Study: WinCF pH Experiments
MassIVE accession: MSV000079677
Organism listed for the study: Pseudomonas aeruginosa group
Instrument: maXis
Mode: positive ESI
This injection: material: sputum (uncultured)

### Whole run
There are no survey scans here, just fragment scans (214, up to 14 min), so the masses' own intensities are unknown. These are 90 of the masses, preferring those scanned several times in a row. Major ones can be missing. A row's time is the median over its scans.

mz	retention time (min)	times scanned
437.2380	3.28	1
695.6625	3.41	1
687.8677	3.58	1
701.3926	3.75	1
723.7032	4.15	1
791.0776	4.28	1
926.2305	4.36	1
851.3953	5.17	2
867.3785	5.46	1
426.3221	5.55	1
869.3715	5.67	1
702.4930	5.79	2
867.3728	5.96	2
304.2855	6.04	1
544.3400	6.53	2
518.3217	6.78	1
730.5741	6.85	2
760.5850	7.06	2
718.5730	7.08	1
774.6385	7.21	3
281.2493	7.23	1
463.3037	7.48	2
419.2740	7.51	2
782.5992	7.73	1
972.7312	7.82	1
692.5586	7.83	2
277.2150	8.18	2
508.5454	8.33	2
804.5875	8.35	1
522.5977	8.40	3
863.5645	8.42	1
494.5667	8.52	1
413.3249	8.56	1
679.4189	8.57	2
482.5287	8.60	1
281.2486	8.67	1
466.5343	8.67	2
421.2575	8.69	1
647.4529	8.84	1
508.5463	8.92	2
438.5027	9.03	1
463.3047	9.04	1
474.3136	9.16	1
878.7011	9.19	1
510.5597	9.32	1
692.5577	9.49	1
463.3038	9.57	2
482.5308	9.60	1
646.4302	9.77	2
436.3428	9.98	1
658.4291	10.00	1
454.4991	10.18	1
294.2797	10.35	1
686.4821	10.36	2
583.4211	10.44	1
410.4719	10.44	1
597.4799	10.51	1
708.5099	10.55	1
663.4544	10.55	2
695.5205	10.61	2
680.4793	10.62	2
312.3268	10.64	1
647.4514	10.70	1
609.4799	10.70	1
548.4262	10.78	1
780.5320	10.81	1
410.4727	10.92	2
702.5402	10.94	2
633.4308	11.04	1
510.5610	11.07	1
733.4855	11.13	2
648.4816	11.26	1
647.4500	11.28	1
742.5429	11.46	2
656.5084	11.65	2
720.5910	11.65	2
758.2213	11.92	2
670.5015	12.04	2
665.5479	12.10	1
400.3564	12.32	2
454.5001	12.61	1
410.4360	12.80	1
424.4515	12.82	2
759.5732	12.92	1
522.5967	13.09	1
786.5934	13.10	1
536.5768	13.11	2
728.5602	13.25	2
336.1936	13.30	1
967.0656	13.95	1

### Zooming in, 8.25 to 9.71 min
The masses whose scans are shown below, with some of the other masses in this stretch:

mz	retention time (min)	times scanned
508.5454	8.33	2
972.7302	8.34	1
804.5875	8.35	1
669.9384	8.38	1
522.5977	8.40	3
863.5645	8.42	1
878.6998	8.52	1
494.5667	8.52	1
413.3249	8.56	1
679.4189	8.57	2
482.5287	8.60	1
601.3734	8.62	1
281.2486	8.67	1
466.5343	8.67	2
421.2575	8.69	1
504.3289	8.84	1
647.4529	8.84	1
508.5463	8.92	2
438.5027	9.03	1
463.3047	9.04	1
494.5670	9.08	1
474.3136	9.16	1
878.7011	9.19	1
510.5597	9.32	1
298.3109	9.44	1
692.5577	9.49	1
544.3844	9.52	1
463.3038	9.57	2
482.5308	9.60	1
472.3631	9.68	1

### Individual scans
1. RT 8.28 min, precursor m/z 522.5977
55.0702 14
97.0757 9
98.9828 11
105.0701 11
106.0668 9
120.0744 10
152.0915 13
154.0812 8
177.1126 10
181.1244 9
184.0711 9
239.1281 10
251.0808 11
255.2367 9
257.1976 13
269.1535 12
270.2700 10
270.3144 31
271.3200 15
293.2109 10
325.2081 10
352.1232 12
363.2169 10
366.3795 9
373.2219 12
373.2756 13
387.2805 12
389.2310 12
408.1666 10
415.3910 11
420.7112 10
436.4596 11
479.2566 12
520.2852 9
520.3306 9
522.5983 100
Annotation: Tentative composition C36H76N+. Much of the strong signal is not assigned to this ion.

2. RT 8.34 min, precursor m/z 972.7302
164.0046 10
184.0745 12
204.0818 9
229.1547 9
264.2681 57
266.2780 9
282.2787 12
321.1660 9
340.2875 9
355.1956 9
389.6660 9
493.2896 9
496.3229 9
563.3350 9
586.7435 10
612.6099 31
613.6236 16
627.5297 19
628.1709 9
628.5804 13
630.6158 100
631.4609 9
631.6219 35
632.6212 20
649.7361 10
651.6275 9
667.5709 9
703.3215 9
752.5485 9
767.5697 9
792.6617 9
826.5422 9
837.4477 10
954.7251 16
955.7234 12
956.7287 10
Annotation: Ion C54H102NO13+, likely [M+H]+ of C54H101NO13; structure open.
Fragment ions: 954.7251: C54H100NO12+ (loss of H2O); 767.5697: C44H79O10+; 752.5485: C39H78NO12+; 651.6275: C42H83O4+; 630.6158: C42H80NO2+; 628.5804: C42H76O3+•; 613.6236: C43H81O+; 612.6099: C42H78NO+; 355.1956: C15H31O9+; 282.2787: C18H36NO+; 264.2681: C18H34N+; 204.0818: C15H10N+

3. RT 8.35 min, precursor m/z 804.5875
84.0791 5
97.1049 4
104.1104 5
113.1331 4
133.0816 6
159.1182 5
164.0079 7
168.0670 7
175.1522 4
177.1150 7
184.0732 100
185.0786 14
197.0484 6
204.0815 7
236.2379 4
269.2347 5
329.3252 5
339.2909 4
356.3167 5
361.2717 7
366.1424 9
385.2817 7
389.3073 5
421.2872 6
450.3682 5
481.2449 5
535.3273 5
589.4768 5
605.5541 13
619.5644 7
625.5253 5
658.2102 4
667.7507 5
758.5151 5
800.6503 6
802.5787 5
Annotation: Formula only (level 4): ion C47H83NO7P+; adduct uncertain.
Fragment ions: 619.5644: C40H75O4+; 605.5541: C42H71NO+•; 589.4768: C37H66O3P+; 450.3682: C24H53NO4P+; 361.2717: C23H37O3+; 356.3167: C21H42NO3+; 339.2909: C21H39O3+; 236.2379: C16H30N+; 204.0815: C15H10N+; 184.0732: C5H15NO4P+; 113.1331: C8H17+

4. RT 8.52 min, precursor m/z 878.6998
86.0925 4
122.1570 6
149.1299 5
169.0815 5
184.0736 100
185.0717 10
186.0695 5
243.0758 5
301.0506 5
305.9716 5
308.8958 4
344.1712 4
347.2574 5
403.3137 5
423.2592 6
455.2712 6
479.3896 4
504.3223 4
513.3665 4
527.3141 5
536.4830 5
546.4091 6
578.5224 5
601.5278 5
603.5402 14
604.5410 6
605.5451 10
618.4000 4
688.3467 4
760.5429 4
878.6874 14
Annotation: Level 3: PC O-44:5 | C52H96NO7P | [M+H]+.
Fragment ions: 546.4091: C33H57NO3P+; 527.3141: C28H48O7P+; 479.3896: C33H51O2+; 347.2574: C22H35O3+; 184.0736: C5H15NO4P+

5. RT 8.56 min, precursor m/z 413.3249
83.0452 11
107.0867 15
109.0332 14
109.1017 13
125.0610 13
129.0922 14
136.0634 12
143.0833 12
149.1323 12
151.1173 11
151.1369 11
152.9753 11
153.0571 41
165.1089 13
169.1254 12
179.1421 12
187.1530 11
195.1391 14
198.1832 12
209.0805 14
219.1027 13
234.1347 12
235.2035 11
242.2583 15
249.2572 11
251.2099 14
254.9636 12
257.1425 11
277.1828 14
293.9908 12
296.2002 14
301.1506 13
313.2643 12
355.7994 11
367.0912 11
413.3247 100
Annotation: Fragments with one fitting formula: 149.1323 C11H17+, 109.1017 C8H13+.

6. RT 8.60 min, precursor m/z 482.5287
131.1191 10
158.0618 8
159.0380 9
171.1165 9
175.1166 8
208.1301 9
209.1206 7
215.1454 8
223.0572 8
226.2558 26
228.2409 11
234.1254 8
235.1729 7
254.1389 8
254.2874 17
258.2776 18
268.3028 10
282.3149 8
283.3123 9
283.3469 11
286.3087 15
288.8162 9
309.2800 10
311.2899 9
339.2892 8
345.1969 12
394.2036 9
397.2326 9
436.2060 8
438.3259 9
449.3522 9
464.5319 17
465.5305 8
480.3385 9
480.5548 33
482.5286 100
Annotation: Ion formula C32H68NO+; adduct and structure open. A better scan would help confirm this.

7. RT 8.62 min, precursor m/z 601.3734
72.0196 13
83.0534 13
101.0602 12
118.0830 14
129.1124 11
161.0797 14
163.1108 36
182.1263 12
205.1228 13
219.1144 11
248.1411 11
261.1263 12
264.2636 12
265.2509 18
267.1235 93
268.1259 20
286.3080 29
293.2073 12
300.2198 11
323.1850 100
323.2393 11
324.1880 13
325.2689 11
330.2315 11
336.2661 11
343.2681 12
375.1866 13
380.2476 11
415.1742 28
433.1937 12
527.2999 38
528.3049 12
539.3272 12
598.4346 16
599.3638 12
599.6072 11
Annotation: Fragments with one fitting formula: 129.1124 C5H13N4+, 101.0602 C5H9O2+.

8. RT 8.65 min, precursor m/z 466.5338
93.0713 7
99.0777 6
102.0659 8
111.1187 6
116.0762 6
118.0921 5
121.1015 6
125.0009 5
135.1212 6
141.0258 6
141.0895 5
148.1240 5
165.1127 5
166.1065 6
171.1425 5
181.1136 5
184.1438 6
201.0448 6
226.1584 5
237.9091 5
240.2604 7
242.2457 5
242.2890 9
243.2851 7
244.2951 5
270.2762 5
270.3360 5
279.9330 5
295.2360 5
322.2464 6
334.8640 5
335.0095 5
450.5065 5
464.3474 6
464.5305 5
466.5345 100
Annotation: Tentative composition C32H68N+. A better scan would help confirm this.

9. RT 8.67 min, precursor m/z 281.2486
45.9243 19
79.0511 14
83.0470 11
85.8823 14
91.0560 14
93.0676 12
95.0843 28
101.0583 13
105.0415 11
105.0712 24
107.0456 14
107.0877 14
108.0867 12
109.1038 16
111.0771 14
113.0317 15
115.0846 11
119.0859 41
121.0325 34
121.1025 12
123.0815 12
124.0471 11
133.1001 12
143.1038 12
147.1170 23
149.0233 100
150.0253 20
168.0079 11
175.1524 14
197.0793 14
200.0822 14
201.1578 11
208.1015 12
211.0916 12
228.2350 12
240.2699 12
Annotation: No annotation.

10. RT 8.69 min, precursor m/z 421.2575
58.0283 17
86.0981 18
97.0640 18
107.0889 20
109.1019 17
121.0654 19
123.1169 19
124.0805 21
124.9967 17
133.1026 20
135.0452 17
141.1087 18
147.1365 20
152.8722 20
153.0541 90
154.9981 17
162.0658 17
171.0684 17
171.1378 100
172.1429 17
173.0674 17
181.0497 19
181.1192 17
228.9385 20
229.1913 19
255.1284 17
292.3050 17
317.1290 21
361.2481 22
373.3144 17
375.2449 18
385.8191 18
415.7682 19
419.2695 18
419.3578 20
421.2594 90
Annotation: Fragments with one fitting formula: 123.1169 C9H15+, 121.0654 C8H9O+, 109.1019 C8H13+, 58.0283 C2H4NO+.

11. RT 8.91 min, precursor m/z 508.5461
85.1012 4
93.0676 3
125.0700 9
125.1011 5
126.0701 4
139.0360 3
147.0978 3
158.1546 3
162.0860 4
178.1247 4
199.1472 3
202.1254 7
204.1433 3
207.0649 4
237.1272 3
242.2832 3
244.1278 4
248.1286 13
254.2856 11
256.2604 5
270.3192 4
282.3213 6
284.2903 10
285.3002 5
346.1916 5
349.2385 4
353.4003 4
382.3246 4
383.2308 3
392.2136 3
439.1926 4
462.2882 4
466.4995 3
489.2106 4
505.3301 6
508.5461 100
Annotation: Tentative composition C34H70NO+. A better scan would help confirm this.

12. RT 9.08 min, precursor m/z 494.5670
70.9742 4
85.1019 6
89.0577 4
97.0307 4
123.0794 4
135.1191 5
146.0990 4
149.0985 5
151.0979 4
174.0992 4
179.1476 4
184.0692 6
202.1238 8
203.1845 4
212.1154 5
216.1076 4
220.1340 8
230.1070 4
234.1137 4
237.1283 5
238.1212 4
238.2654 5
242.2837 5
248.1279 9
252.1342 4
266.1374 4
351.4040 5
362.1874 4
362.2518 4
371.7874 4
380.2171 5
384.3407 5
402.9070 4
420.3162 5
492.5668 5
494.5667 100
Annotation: Tentative composition C34H72N+.

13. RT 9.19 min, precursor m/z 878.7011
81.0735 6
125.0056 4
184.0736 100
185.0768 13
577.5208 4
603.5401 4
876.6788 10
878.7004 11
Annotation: ether phosphatidylcholine; PC O-44:5; C52H96NO7P; [M+H]+. Sum composition; the individual chains are not resolved.
Fragment ions: 878.7004: C52H97NO7P+ (precursor); 184.0736: C5H15NO4P+

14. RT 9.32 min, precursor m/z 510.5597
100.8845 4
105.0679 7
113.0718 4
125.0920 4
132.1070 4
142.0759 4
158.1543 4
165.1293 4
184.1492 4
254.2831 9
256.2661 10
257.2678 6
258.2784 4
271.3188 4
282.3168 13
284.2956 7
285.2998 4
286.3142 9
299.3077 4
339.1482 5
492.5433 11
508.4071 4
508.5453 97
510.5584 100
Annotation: Tentative composition C34H72NO+. A better scan would help confirm this.

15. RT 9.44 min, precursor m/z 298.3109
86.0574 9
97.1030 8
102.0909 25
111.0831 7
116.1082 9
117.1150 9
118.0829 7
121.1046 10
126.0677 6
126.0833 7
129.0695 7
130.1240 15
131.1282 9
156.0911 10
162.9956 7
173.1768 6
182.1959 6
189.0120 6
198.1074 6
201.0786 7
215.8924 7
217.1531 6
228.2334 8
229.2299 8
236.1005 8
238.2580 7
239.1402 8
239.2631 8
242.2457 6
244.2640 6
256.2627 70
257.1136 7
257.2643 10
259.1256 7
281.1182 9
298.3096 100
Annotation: Ion C19H40NO+, likely [M+H]+ of C19H39NO; structure open.

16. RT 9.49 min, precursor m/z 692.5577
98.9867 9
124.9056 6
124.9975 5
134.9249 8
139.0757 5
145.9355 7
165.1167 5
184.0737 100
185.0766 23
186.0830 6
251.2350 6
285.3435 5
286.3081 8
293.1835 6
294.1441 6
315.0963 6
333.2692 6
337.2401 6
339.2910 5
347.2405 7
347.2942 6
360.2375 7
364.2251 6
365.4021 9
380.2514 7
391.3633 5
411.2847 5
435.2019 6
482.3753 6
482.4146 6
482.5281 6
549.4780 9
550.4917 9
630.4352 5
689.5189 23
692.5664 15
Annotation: Level 3: PC O-30:0 | C38H78NO7P | [M+H]+. Only the total of carbons and double bonds is known.
Fragment ions: 550.4917: C31H69NO4P+; 482.5281: C32H68NO+; 411.2847: C20H44O6P+; 347.2942: C23H39O2+; 251.2350: C17H31O+; 184.0737: C5H15NO4P+; 139.0757: C8H11O2+

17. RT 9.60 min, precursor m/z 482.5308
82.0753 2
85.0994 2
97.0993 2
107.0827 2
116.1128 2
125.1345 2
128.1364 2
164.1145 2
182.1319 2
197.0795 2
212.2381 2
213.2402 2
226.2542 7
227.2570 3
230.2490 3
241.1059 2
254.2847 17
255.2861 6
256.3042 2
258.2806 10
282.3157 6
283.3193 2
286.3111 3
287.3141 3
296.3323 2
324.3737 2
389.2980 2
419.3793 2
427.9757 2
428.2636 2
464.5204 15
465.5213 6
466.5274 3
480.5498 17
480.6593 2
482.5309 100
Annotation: Tentative composition C32H68NO+. The call may need more than this one scan.

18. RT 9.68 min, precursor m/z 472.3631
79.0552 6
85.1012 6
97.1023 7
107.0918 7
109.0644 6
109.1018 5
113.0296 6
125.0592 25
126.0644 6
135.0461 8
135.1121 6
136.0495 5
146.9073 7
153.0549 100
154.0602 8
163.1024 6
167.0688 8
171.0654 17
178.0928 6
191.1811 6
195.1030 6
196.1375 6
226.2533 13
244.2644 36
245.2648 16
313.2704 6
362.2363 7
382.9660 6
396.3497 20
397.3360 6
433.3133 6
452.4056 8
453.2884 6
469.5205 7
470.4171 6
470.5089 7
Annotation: Tentative composition C26H50NO6+.
Fragment ions: 244.2644: C15H34NO+; 226.2533: C15H32N+; 171.0654: C8H11O4+; 153.0549: C8H9O3+; 125.0592: C7H9O2+; 109.1018: C8H13+; 109.0644: C7H9O+; 85.1012: C6H13+; 79.0552: C6H7+

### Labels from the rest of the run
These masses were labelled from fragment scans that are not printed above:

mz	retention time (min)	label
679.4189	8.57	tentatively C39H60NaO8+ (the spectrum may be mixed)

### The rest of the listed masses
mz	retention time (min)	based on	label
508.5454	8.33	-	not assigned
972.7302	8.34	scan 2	probably C54H101NO13 [M+H]+
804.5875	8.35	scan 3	C47H83NO7P+
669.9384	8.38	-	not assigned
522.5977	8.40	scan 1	tentatively C36H76N+ (the spectrum may be mixed)
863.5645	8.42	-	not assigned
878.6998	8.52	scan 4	PC O-44:5, C52H96NO7P [M+H]+
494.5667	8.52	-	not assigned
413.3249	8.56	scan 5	not assigned
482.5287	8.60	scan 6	probably C32H68NO+
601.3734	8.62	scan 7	not assigned
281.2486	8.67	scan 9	not assigned
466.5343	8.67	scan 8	tentatively C32H68N+
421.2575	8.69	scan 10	not assigned
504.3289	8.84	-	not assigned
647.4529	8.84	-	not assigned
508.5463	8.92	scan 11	tentatively C34H70NO+
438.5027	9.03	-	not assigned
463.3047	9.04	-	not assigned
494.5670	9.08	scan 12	tentatively C34H72N+
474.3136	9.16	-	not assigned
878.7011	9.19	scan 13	PC O-44:5, C52H96NO7P [M+H]+
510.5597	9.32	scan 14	tentatively C34H72NO+
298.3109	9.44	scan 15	probably C19H39NO [M+H]+
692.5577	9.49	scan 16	PC O-30:0, C38H78NO7P [M+H]+
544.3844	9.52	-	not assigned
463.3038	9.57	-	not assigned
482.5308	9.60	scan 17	tentatively C32H68NO+
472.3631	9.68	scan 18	tentatively C26H50NO6+